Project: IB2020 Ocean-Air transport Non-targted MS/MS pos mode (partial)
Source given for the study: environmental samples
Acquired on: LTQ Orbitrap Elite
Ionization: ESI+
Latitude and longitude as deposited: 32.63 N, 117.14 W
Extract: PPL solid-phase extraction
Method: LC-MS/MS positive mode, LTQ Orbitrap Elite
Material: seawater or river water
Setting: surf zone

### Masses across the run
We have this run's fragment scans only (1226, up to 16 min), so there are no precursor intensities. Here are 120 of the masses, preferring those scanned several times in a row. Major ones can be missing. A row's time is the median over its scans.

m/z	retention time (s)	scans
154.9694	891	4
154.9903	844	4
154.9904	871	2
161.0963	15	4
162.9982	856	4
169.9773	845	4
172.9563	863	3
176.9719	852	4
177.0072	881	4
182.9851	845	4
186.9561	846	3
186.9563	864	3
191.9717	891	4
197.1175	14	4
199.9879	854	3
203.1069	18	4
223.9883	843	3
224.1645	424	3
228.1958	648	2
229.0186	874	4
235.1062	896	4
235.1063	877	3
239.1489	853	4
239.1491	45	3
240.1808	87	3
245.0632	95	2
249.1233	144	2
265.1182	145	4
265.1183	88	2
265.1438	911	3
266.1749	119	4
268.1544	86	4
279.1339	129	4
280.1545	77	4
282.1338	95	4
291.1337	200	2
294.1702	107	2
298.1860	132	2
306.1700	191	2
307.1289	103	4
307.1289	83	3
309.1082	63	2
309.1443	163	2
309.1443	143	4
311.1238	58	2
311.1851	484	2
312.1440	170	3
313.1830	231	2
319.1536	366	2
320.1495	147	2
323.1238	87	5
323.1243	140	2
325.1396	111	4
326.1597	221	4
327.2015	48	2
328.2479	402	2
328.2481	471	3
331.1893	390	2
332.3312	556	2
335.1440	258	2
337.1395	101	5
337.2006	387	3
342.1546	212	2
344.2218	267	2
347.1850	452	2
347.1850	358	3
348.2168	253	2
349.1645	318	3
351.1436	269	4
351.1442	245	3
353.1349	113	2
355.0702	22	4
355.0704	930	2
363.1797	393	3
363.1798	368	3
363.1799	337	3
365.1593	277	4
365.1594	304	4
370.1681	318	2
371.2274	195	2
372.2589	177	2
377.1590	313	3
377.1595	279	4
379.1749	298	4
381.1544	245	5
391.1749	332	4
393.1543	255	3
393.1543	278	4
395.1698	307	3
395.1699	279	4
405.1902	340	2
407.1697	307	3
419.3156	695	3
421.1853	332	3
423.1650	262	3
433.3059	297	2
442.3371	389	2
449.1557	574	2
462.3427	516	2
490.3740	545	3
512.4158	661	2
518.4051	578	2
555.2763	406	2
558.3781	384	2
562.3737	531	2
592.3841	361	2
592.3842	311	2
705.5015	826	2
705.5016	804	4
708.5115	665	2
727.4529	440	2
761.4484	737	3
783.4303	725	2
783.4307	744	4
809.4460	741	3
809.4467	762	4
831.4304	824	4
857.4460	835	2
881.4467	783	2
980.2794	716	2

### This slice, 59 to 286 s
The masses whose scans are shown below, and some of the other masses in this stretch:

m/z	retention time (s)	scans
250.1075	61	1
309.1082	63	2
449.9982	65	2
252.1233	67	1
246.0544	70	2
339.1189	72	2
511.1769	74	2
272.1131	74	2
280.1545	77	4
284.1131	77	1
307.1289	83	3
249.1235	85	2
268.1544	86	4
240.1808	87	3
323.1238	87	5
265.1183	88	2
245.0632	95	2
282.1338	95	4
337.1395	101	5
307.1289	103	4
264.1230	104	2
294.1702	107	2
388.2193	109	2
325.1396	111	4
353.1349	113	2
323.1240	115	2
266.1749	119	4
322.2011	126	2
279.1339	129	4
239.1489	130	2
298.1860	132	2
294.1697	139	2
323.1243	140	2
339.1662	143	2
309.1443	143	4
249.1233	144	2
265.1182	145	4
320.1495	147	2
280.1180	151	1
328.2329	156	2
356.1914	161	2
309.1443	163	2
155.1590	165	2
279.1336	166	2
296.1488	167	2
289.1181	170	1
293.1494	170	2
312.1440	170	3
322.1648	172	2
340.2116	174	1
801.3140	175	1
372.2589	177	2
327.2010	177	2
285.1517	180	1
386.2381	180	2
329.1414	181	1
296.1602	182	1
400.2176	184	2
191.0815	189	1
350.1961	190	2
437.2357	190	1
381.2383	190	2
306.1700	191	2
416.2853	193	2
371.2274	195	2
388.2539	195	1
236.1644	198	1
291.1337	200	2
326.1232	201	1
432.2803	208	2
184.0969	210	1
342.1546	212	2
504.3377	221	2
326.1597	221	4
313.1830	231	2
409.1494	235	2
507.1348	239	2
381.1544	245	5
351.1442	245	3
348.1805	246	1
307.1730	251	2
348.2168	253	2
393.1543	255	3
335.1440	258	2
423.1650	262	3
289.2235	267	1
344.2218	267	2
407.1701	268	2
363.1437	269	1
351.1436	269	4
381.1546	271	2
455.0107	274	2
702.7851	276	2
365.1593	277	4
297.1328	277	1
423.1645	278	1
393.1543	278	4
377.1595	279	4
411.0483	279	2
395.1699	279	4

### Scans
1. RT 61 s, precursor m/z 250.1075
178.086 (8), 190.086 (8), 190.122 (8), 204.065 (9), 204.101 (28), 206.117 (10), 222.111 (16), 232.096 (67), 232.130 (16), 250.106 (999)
Composition C13H16NO4+; not identified further.
Fragment ions:
- 178.086 = C10H12NO2+ loss of C3H4O2
- 190.086 = C11H12NO2+ loss of C2H4O2
- 204.065 = C11H10NO3+ loss of C2H6O
- 204.101 = C12H14NO2+ loss of CH2O2
- 206.117 = C12H16NO2+ loss of CO2
- 232.096 = C13H14NO3+ loss of H2O
- 250.106 = C13H16NO4+ (precursor)

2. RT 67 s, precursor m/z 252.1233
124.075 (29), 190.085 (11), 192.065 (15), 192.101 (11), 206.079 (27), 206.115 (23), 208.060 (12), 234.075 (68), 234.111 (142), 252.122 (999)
C13H18NO4+; most likely C13H17NO4 as [M+H]+. No structure assigned.
Fragment ions:
- 124.075 = C7H10NO+ loss of C6H8O3
- 190.085 = C11H12NO2+ loss of C2H6O2
- 192.065 = C10H10NO3+ loss of C3H8O
- 192.101 = C11H14NO2+ loss of C2H4O2
- 208.060 = C10H10NO4+ loss of C3H8
- 234.111 = C13H16NO3+ loss of H2O
- 252.122 = C13H18NO4+ (precursor)

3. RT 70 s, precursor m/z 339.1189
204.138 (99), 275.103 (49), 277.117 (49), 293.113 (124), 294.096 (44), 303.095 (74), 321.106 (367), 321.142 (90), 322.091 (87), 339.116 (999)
C15H19N2O7+; most likely C15H18N2O7 as [M+H]+. No structure assigned.
Fragment ions:
- 204.138 = C13H18NO+ loss of C2HNO6
- 277.117 = C14H17N2O4+ loss of CH2O3
- 293.113 = C14H17N2O5+ loss of CH2O2
- 294.096 = C14H16NO6+ loss of CH3NO
- 321.106 = C15H17N2O6+ loss of H2O
- 322.091 = C15H16NO7+ loss of NH3
- 339.116 = C15H19N2O7+ (precursor)

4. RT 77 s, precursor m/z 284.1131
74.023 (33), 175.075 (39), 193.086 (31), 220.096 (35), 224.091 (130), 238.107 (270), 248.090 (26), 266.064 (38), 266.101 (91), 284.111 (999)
C13H18NO6+; most likely C13H17NO6 as [M+H]+. No structure assigned.
Fragment ions:
- 74.023 = C2H4NO2+
- 175.075 = C11H11O2+ loss of C2H7NO4
- 193.086 = C11H13O3+ loss of C2H5NO3
- 220.096 = C12H14NO3+ loss of CH2O2 + H2O
- 224.091 = C11H14NO4+ loss of C2H4O2
- 238.107 = C12H16NO4+ loss of CH2O2
- 248.090 = C13H14NO4+ loss of 2 H2O
- 266.101 = C13H16NO5+ loss of H2O
- 284.111 = C13H18NO6+ (precursor)

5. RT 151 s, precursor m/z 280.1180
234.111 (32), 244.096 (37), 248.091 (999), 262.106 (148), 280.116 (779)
Composition C14H18NO5+; not identified further.
Fragment ions:
- 248.091 = C13H14NO4+ loss of CH4O
- 262.106 = C14H16NO4+ loss of H2O
- 280.116 = C14H18NO5+ (precursor)

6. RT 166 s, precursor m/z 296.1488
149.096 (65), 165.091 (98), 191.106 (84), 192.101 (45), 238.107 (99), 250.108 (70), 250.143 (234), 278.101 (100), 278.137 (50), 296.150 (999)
Mass differences fit H2O to 278.137, CH2O2 to 250.143. Small ions: 165.091 C10H13O2+, 149.096 C10H13O+.

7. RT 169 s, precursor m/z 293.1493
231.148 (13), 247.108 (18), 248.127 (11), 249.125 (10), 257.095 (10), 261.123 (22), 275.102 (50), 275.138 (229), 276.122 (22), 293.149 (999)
[M+H]+ of C15H20N2O4; best candidate, uncertain: Epiderstatin, CC1CC(C)C(O)=NC1=CC(=O)CC1CC(=O)N=C(O)C1.
Fragment ions:
- 231.148 = C14H19N2O+ loss of CH2O3
- 247.108 = C13H15N2O3+ loss of C2H6O
- 248.127 = C14H18NO3+ loss of CH3NO
- 261.123 = C14H17N2O3+ loss of CH4O
- 275.138 = C15H19N2O3+ loss of H2O
- 276.122 = C15H18NO4+ loss of NH3
- 293.149 = C15H21N2O4+ (precursor)
Ranked candidates for C15H20N2O4 [M+H]+:
- Epiderstatin, CC1CC(C)C(O)=NC1=CC(=O)CC1CC(=O)N=C(O)C1, p=56%
- CC1(C)CC(=N)C(=C(O)CC2CC(=O)NC(=O)C2)C(=O)C1, p=3%
- not listed, p=41%

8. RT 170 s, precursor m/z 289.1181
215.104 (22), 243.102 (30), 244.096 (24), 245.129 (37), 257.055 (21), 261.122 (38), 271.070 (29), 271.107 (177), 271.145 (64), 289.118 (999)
C15H17N2O4+; most likely C15H16N2O4 as [M+H]+. No structure assigned.
Fragment ions:
- 244.096 = C14H14NO3+ loss of CH3NO
- 261.122 = C14H17N2O3+ loss of CO
- 271.107 = C15H15N2O3+ loss of H2O
- 289.118 = C15H17N2O4+ (precursor)

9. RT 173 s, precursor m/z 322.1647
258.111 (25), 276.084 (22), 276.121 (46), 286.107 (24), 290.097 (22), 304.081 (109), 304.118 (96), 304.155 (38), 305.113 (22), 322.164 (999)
Tentative composition C17H24NO5+. This spectrum alone may not be enough to confirm it.

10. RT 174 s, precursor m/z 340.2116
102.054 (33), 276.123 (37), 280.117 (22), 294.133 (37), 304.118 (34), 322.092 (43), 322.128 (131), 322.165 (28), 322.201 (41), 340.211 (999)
Probably not a sample metabolite as such: calcium adduct ion, CaC12H34N3O5+.

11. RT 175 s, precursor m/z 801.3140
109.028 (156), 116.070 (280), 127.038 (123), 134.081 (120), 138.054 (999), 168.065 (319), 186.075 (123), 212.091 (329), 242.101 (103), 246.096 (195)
Tentative composition C32H53N2O21+.
Fragment ions:
- 109.028 = C6H5O2+
- 116.070 = C5H10NO2+
- 127.038 = C6H7O3+
- 134.081 = C5H12NO3+
- 138.054 = C7H8NO2+
- 168.065 = C8H10NO3+
- 186.075 = C8H12NO4+
- 212.091 = C10H14NO4+
- 242.101 = C11H16NO5+
- 246.096 = C10H16NO6+

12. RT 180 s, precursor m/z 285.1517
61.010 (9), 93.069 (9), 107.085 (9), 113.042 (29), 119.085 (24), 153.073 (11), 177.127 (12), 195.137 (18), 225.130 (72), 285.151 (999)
Mass differences fit C2H4O2 to 225.130. Formula candidates: C15H25O3S+, score 0.85. If C15H25O3S+: assigned ions: 225.130 C13H21OS+, 195.137 C12H19O2+, 177.127 C12H17O+, 153.073 C9H13S+, 119.085 C9H11+, 113.042 C6H9S+, 107.085 C8H11+, 93.069 C7H9+, 61.010 C2H5S+.

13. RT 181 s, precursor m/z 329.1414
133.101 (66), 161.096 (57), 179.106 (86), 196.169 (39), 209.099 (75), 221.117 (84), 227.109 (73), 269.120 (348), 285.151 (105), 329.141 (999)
Mass differences fit CO2 to 285.151, C2H4O2 to 269.120. Formula candidates: C16H25O5S+, score 0.90. If C16H25O5S+: assigned product ions: 285.151 C15H25O3S+, 269.120 C14H21O3S+, 227.109 C12H19O2S+, 221.117 C13H17O3+, 209.099 C12H17OS+, 179.106 C11H15O2+, 161.096 C11H13O+, 133.101 C10H13+.

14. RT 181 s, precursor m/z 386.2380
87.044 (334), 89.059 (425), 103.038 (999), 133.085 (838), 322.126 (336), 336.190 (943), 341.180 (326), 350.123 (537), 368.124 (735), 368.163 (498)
C16H36NO9+; most likely C16H32O9 as [M+NH4]+. No structure assigned.

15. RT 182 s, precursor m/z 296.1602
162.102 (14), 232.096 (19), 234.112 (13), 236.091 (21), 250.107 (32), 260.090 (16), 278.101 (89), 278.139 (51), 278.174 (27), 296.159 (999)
Tentative composition C14H22N3O4+. Another ion of the same compound would help confirm this.

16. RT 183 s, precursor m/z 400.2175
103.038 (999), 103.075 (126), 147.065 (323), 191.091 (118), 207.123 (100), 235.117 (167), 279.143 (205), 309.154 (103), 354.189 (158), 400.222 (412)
C16H34NO10+; most likely C16H30O10 as [M+NH4]+. No structure assigned. Likely class: Carboxylic acids and derivatives.
Fragment ions:
- 103.038 = C4H7O3+
- 103.075 = C5H11O2+
- 147.065 = C6H11O4+
- 191.091 = C8H15O5+
- 207.123 = C9H19O5+ loss of C7H15NO5
- 235.117 = C10H19O6+ loss of C6H15NO4
- 279.143 = C12H23O7+ loss of C4H11NO3
- 309.154 = C13H25O8+ loss of C3H9NO2
Ranked candidates for C16H30O10 [M+NH4]+:
- COC(=O)CCOCCOCCOCCOCCOCCOCC(=O)O, p=14%
- CCOC(=O)COCCOCCOCCOCCOCCOCC(=O)O (in silico), p=11%
- not listed, p=75%

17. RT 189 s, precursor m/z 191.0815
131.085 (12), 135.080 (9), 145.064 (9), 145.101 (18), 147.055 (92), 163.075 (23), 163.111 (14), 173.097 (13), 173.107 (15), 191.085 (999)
C10H11N2O2+; most likely C10H10N2O2 as [M+H]+. No structure assigned.

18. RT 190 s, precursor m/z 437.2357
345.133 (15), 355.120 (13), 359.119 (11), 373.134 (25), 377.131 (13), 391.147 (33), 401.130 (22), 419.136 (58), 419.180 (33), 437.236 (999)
Tentative composition C18H38NaO10+. Another ion of the same compound would help confirm this.

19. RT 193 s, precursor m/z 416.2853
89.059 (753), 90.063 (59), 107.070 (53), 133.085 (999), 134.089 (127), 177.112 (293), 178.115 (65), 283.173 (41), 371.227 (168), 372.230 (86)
C18H42NO9+; most likely C18H38O9 as [M+NH4]+. No structure assigned. Likely class: Organooxygen compounds.
Fragment ions:
- 89.059 = C4H9O2+
- 107.070 = C4H11O3+
- 133.085 = C6H13O3+
- 177.112 = C8H17O4+
- 283.173 = C12H27O7+ loss of C6H15NO2
- 371.227 = C16H35O9+ loss of C2H7N
Ranked candidates for C18H38O9 [M+NH4]+:
- 3,6,9,12,15,18,21,24-octaoxahexacosan-1-ol, CCOCCOCCOCCOCCOCCOCCOCCOCCO, p=41%
- not listed, p=59%

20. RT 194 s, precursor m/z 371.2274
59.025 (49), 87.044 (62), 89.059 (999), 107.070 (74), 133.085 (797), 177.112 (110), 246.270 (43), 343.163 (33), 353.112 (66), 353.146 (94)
Octaethylene glycol, OCCOCCOCCOCCOCCOCCOCCOCCO or a close isomer (C16H34O9, [M+H]+). Likely class: Organooxygen compounds.
Fragment ions:
- 87.044 = C4H7O2+
- 89.059 = C4H9O2+
- 107.070 = C4H11O3+
- 133.085 = C6H13O3+
- 177.112 = C8H17O4+ loss of C8H18O5
Ranked candidates for C16H34O9 [M+H]+:
- Octaethylene glycol, OCCOCCOCCOCCOCCOCCOCCOCCO, p=45%
- not listed, p=55%

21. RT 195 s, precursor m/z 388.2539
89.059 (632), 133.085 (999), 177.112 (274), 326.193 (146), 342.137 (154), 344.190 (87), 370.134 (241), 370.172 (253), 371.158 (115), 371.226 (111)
Appears at about the same time as scan 20, and the two masses fit one molecule, C16H34O9, as [M+H]+ there and [M+NH4]+ here. [M+NH4]+ of C16H34O9, probably Octaethylene glycol, OCCOCCOCCOCCOCCOCCOCCOCCO.
Fragment ions:
- 89.059 = C4H9O2+
- 133.085 = C6H13O3+
- 177.112 = C8H17O4+
- 344.190 = C13H30NO9+ loss of C3H8
- 371.226 = C16H35O9+ loss of NH3
Ranked candidates for C16H34O9 [M+NH4]+:
- Octaethylene glycol, OCCOCCOCCOCCOCCOCCOCCOCCO, p=84%
- not listed, p=16%

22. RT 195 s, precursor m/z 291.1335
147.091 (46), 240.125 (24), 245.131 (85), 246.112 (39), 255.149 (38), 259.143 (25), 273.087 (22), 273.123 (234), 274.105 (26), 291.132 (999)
Composition C15H19N2O4+; not identified further.
Fragment ions:
- 147.091 = C9H11N2+ loss of C6H8O4
- 246.112 = C14H16NO3+ loss of CH3NO
- 273.123 = C15H17N2O3+ loss of H2O
- 274.105 = C15H16NO4+ loss of NH3
- 291.132 = C15H19N2O4+ (precursor)

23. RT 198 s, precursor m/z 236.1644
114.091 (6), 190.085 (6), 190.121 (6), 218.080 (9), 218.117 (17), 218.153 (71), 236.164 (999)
C14H22NO2+; most likely C14H21NO2 as [M+H]+. No structure assigned.
Fragment ions:
- 114.091 = C6H12NO+ loss of C8H10O
- 190.121 = C12H16NO+ loss of C2H6O
- 218.153 = C14H20NO+ loss of H2O
- 236.164 = C14H22NO2+ (precursor)

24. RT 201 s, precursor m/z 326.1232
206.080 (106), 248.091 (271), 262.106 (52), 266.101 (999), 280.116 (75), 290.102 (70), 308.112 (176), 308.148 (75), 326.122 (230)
C15H20NO7+; most likely C15H19NO7 as [M+H]+. No structure assigned.
Fragment ions:
- 206.080 = C11H12NO3+ loss of C4H8O4
- 248.091 = C13H14NO4+ loss of C2H6O3
- 262.106 = C14H16NO4+ loss of CH2O2 + H2O
- 266.101 = C13H16NO5+ loss of C2H4O2
- 280.116 = C14H18NO5+ loss of CH2O2
- 290.102 = C15H16NO5+ loss of 2 H2O
- 308.112 = C15H18NO6+ loss of H2O
- 326.122 = C15H20NO7+ (precursor)

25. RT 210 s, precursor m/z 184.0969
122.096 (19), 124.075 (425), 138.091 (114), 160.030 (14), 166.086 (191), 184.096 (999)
C9H14NO3+; most likely C9H13NO3 as [M+H]+. No structure assigned.
Fragment ions:
- 122.096 = C8H12N+ loss of CH2O3
- 124.075 = C7H10NO+ loss of C2H4O2
- 138.091 = C8H12NO+ loss of CH2O2
- 166.086 = C9H12NO2+ loss of H2O
- 184.096 = C9H14NO3+ (precursor)
Ranked candidates for C9H13NO3 [M+H]+:
- CC1(C)OC(=O)C2C(=O)NCCC21, p=7%
- O=C(O)CC12CCCN1C(=O)CC2 (in silico), p=4%
- not listed, p=89%

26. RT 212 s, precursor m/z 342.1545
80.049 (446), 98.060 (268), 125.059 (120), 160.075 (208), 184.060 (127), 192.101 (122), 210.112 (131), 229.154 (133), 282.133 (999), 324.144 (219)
Composition C16H24NO7+; not identified further.
Fragment ions:
- 80.049 = C5H6N+
- 98.060 = C5H8NO+
- 125.059 = C7H9O2+
- 160.075 = C10H10NO+ loss of C6H14O6
- 184.060 = C8H10NO4+ loss of C8H14O3
- 192.101 = C11H14NO2+ loss of C5H10O5
- 210.112 = C11H16NO3+ loss of C5H8O4
- 282.133 = C14H20NO5+ loss of C2H4O2
- 324.144 = C16H22NO6+ loss of H2O

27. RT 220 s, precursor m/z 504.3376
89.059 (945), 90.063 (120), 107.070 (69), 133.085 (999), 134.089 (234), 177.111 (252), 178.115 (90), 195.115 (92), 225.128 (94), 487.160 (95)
C22H50NO11+; most likely C22H46O11 as [M+NH4]+. No structure assigned. Likely class: Organooxygen compounds.
Fragment ions:
- 89.059 = C4H9O2+
- 107.070 = C4H11O3+
- 133.085 = C6H13O3+
- 177.111 = C8H17O4+
- 195.115 = C15H15+
Ranked candidates for C22H46O11 [M+NH4]+:
- CCOCCOCCOCCOCCOCCOCCOCCOCCOCCOCCO, p=51%
- OCCOCCOCCOCCOCCCCOCCOCCOCCOCCOCCO, p=9%
- not listed, p=40%

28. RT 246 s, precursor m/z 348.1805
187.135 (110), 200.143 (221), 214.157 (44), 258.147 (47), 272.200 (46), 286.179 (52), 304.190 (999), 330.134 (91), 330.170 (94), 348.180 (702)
Tentative composition C19H26NO5+.
Fragment ions:
- 187.135 = C13H17N+•
- 200.143 = C14H18N+ loss of C5H8O5
- 214.157 = C15H20N+ loss of C4H6O5
- 258.147 = C16H20NO2+ loss of C3H6O3
- 286.179 = C18H24NO2+ loss of CH2O3
- 304.190 = C18H26NO3+ loss of CO2
- 348.180 = C19H26NO5+ (precursor)

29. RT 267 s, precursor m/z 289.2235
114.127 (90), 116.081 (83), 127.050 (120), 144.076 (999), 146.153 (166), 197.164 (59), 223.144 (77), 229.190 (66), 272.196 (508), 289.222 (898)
Level 4: C13H28N4O3 | [M+H]+.
Fragment ions:
- 114.127 = C7H16N+ loss of C6H13N3O3
- 116.081 = C4H10N3O+ loss of C9H19NO2
- 127.050 = C5H7N2O2+
- 144.076 = C5H10N3O2+ loss of C8H19NO
- 146.153 = C8H20NO+ loss of C5H9N3O2
- 197.164 = C11H21N2O+ loss of C2H8N2O2
- 229.190 = C12H25N2O2+ loss of CH4N2O
- 272.196 = C13H26N3O3+ loss of NH3
- 289.222 = C13H29N4O3+ (precursor)

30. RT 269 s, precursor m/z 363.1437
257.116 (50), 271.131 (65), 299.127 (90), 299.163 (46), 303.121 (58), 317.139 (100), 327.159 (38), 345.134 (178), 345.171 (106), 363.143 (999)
C19H23O7+; most likely C19H22O7 as [M+H]+. No structure assigned.

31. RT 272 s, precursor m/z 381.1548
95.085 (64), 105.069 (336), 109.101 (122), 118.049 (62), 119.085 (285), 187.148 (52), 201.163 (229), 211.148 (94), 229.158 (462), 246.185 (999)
C19H25O8+; most likely C19H24O8 as [M+H]+. No structure assigned. This scan alone may not settle the call.
Fragment ions:
- 95.085 = C7H11+
- 105.069 = C8H9+
- 109.101 = C8H13+
- 119.085 = C9H11+
- 187.148 = C14H19+ loss of C5H6O8
- 201.163 = C15H21+ loss of C4H4O8
- 211.148 = C16H19+ loss of C3H6O8
- 229.158 = C16H21O+ loss of C3H4O7

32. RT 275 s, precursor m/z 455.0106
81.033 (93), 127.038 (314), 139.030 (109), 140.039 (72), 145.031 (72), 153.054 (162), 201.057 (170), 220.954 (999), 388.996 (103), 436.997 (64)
Small ions: 153.054 C8H9O3+, 127.038 C6H7O3+, 81.033 C5H5O+.

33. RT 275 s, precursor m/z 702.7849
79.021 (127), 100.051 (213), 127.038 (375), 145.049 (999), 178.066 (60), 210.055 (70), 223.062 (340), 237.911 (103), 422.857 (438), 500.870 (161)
Small ions: 145.049 C6H9O4+, 127.038 C6H7O3+.

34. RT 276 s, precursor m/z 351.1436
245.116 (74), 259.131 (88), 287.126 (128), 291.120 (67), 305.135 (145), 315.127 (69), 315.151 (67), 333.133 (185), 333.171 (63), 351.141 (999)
C18H23O7+; most likely C18H22O7 as [M+H]+. No structure assigned.
Fragment ions:
- 245.116 = C15H17O3+ loss of C3H6O4
- 259.131 = C16H19O3+ loss of C2H4O4
- 287.126 = C17H19O4+ loss of CH2O2 + H2O
- 333.133 = C18H21O6+ loss of H2O
- 351.141 = C18H23O7+ (precursor)

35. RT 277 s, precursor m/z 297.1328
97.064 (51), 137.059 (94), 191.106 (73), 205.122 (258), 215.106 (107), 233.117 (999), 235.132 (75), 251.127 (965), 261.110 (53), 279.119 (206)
C15H21O6+; most likely C15H20O6 as [M+H]+. No structure assigned.
Fragment ions:
- 97.064 = C6H9O+
- 137.059 = C8H9O2+ loss of C7H12O4
- 191.106 = C12H15O2+ loss of C3H6O4
- 205.122 = C13H17O2+ loss of C2H4O4
- 215.106 = C14H15O2+
- 233.117 = C14H17O3+ loss of CH2O2 + H2O
- 235.132 = C14H19O3+ loss of CH2O3
- 251.127 = C14H19O4+ loss of CH2O2

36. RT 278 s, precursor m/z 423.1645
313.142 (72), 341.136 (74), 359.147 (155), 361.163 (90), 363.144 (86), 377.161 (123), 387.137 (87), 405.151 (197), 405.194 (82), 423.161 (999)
C21H27O9+; most likely C21H26O9 as [M+H]+. No structure assigned.
Fragment ions:
- 313.142 = C19H21O4+ loss of C2H6O5
- 341.136 = C20H21O5+
- 359.147 = C20H23O6+ loss of CH2O2 + H2O
- 361.163 = C20H25O6+ loss of CH2O3
- 423.161 = C21H27O9+ (precursor)
Ranked candidates for C21H26O9 [M+H]+:
- CC1C(=O)OC2C(O)C34C5CC(C(C)(C)C)C36C(OC(=O)C6C)OC4(C(=O)O5)C12O, p=7%
- C=C1OC2OC34C(=O)OC5CC(C(C)(C)C)C2(C1O)C53C(O)C1OC(=O)C(C)C14O, p=5%
- COC1C(=O)OC2OC34C(=O)OC5CC(C(C)(C)C)C21C53CC1OC(=O)C(C)C14O, p=4%
- not listed, p=84%

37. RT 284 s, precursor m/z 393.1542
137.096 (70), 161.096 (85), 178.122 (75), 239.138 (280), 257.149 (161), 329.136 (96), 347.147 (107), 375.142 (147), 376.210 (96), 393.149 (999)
Mass differences fit H2O to 375.142, CH2O2 to 347.147, CH2O2 + H2O to 329.136. Small ions: 137.096 C9H13O+.

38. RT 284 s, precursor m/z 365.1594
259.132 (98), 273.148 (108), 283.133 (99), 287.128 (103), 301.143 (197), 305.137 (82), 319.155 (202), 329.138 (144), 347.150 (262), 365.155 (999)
Mass differences fit C2H4O2 to 305.137, CH2O2 + H2O to 301.143.

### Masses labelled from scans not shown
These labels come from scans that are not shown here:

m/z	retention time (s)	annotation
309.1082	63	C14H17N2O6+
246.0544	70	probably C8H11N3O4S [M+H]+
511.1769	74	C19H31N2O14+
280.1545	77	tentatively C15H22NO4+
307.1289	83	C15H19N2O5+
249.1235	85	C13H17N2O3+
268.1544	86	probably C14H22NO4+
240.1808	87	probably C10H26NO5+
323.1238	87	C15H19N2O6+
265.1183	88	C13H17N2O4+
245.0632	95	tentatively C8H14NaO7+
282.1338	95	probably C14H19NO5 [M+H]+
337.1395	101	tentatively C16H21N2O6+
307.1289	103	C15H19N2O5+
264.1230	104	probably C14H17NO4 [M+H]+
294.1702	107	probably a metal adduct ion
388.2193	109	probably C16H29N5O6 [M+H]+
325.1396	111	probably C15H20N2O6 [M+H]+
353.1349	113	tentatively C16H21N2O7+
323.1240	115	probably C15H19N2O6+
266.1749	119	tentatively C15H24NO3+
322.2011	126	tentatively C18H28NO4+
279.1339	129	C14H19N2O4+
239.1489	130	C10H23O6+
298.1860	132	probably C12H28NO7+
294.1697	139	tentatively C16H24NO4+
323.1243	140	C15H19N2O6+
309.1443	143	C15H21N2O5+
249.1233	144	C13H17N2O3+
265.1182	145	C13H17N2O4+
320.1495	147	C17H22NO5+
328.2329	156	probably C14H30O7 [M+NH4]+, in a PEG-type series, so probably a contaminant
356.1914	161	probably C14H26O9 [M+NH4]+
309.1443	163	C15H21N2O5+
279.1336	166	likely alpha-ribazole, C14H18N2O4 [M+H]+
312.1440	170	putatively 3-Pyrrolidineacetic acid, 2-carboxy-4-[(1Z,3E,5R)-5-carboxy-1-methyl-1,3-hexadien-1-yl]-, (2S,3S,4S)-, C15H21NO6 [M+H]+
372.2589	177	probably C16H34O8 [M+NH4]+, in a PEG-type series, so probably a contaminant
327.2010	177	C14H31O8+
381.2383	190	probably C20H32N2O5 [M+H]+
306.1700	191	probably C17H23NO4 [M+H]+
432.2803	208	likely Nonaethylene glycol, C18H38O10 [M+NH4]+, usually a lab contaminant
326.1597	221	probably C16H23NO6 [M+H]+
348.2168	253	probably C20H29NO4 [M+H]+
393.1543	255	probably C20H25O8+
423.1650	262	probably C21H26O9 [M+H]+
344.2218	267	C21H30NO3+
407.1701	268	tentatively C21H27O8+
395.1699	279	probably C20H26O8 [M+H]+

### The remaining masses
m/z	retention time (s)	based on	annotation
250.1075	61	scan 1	C13H16NO4+
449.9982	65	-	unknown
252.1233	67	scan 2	probably C13H17NO4 [M+H]+
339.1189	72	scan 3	probably C15H18N2O7 [M+H]+
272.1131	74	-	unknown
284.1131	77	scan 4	probably C13H17NO6 [M+H]+
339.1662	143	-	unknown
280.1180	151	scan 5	C14H18NO5+
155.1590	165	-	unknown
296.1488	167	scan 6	unknown
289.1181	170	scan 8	probably C15H16N2O4 [M+H]+
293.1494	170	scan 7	tentatively Epiderstatin, C15H20N2O4 [M+H]+
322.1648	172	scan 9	tentatively C17H24NO5+
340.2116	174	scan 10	probably a calcium adduct ion
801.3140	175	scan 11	tentatively C32H53N2O21+
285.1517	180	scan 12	unknown
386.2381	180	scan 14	probably C16H32O9 [M+NH4]+
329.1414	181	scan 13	unknown
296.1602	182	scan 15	tentatively C14H22N3O4+
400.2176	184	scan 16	probably C16H30O10 [M+NH4]+
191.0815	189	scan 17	probably C10H10N2O2 [M+H]+
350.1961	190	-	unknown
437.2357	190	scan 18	tentatively C18H38NaO10+
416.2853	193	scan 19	probably C18H38O9 [M+NH4]+, in a PEG-type series, so probably a contaminant
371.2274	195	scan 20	Octaethylene glycol or an isomer, C16H34O9 [M+H]+, usually a lab contaminant
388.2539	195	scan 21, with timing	probably [M+NH4]+ of the molecule that gives 371.2274 (Octaethylene glycol or an isomer), usually a lab contaminant
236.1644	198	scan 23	probably C14H21NO2 [M+H]+
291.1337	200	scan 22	C15H19N2O4+
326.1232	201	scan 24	probably C15H19NO7 [M+H]+
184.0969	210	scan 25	probably C9H13NO3 [M+H]+
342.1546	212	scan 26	C16H24NO7+
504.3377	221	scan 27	probably C22H46O11 [M+NH4]+, in a PEG-type series, so probably a contaminant
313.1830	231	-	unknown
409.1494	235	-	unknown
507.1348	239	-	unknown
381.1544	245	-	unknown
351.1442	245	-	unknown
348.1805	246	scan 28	tentatively C19H26NO5+
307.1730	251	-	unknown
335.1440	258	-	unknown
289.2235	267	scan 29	probably C13H28N4O3 [M+H]+
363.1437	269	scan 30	probably C19H22O7 [M+H]+
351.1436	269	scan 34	probably C18H22O7 [M+H]+
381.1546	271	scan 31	probably C19H24O8 [M+H]+
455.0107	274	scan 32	unknown
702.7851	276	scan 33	unknown
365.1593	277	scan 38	unknown
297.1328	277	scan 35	probably C15H20O6 [M+H]+
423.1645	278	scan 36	probably C21H26O9 [M+H]+
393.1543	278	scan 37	unknown
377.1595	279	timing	probably [M+H-H2O]+ of the molecule that gives 395.1699 (C20H26O8)
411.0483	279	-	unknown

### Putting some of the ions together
- At 195 s, 2 masses probably come from one molecule, Octaethylene glycol or an isomer (C16H34O9), usually a lab contaminant: 371.2274 [M+H]+ and 388.2539 [M+NH4]+.
- At 279 s, 2 masses probably come from one molecule, C20H26O8: 395.1699 [M+H]+ and 377.1595 [M+H-H2O]+.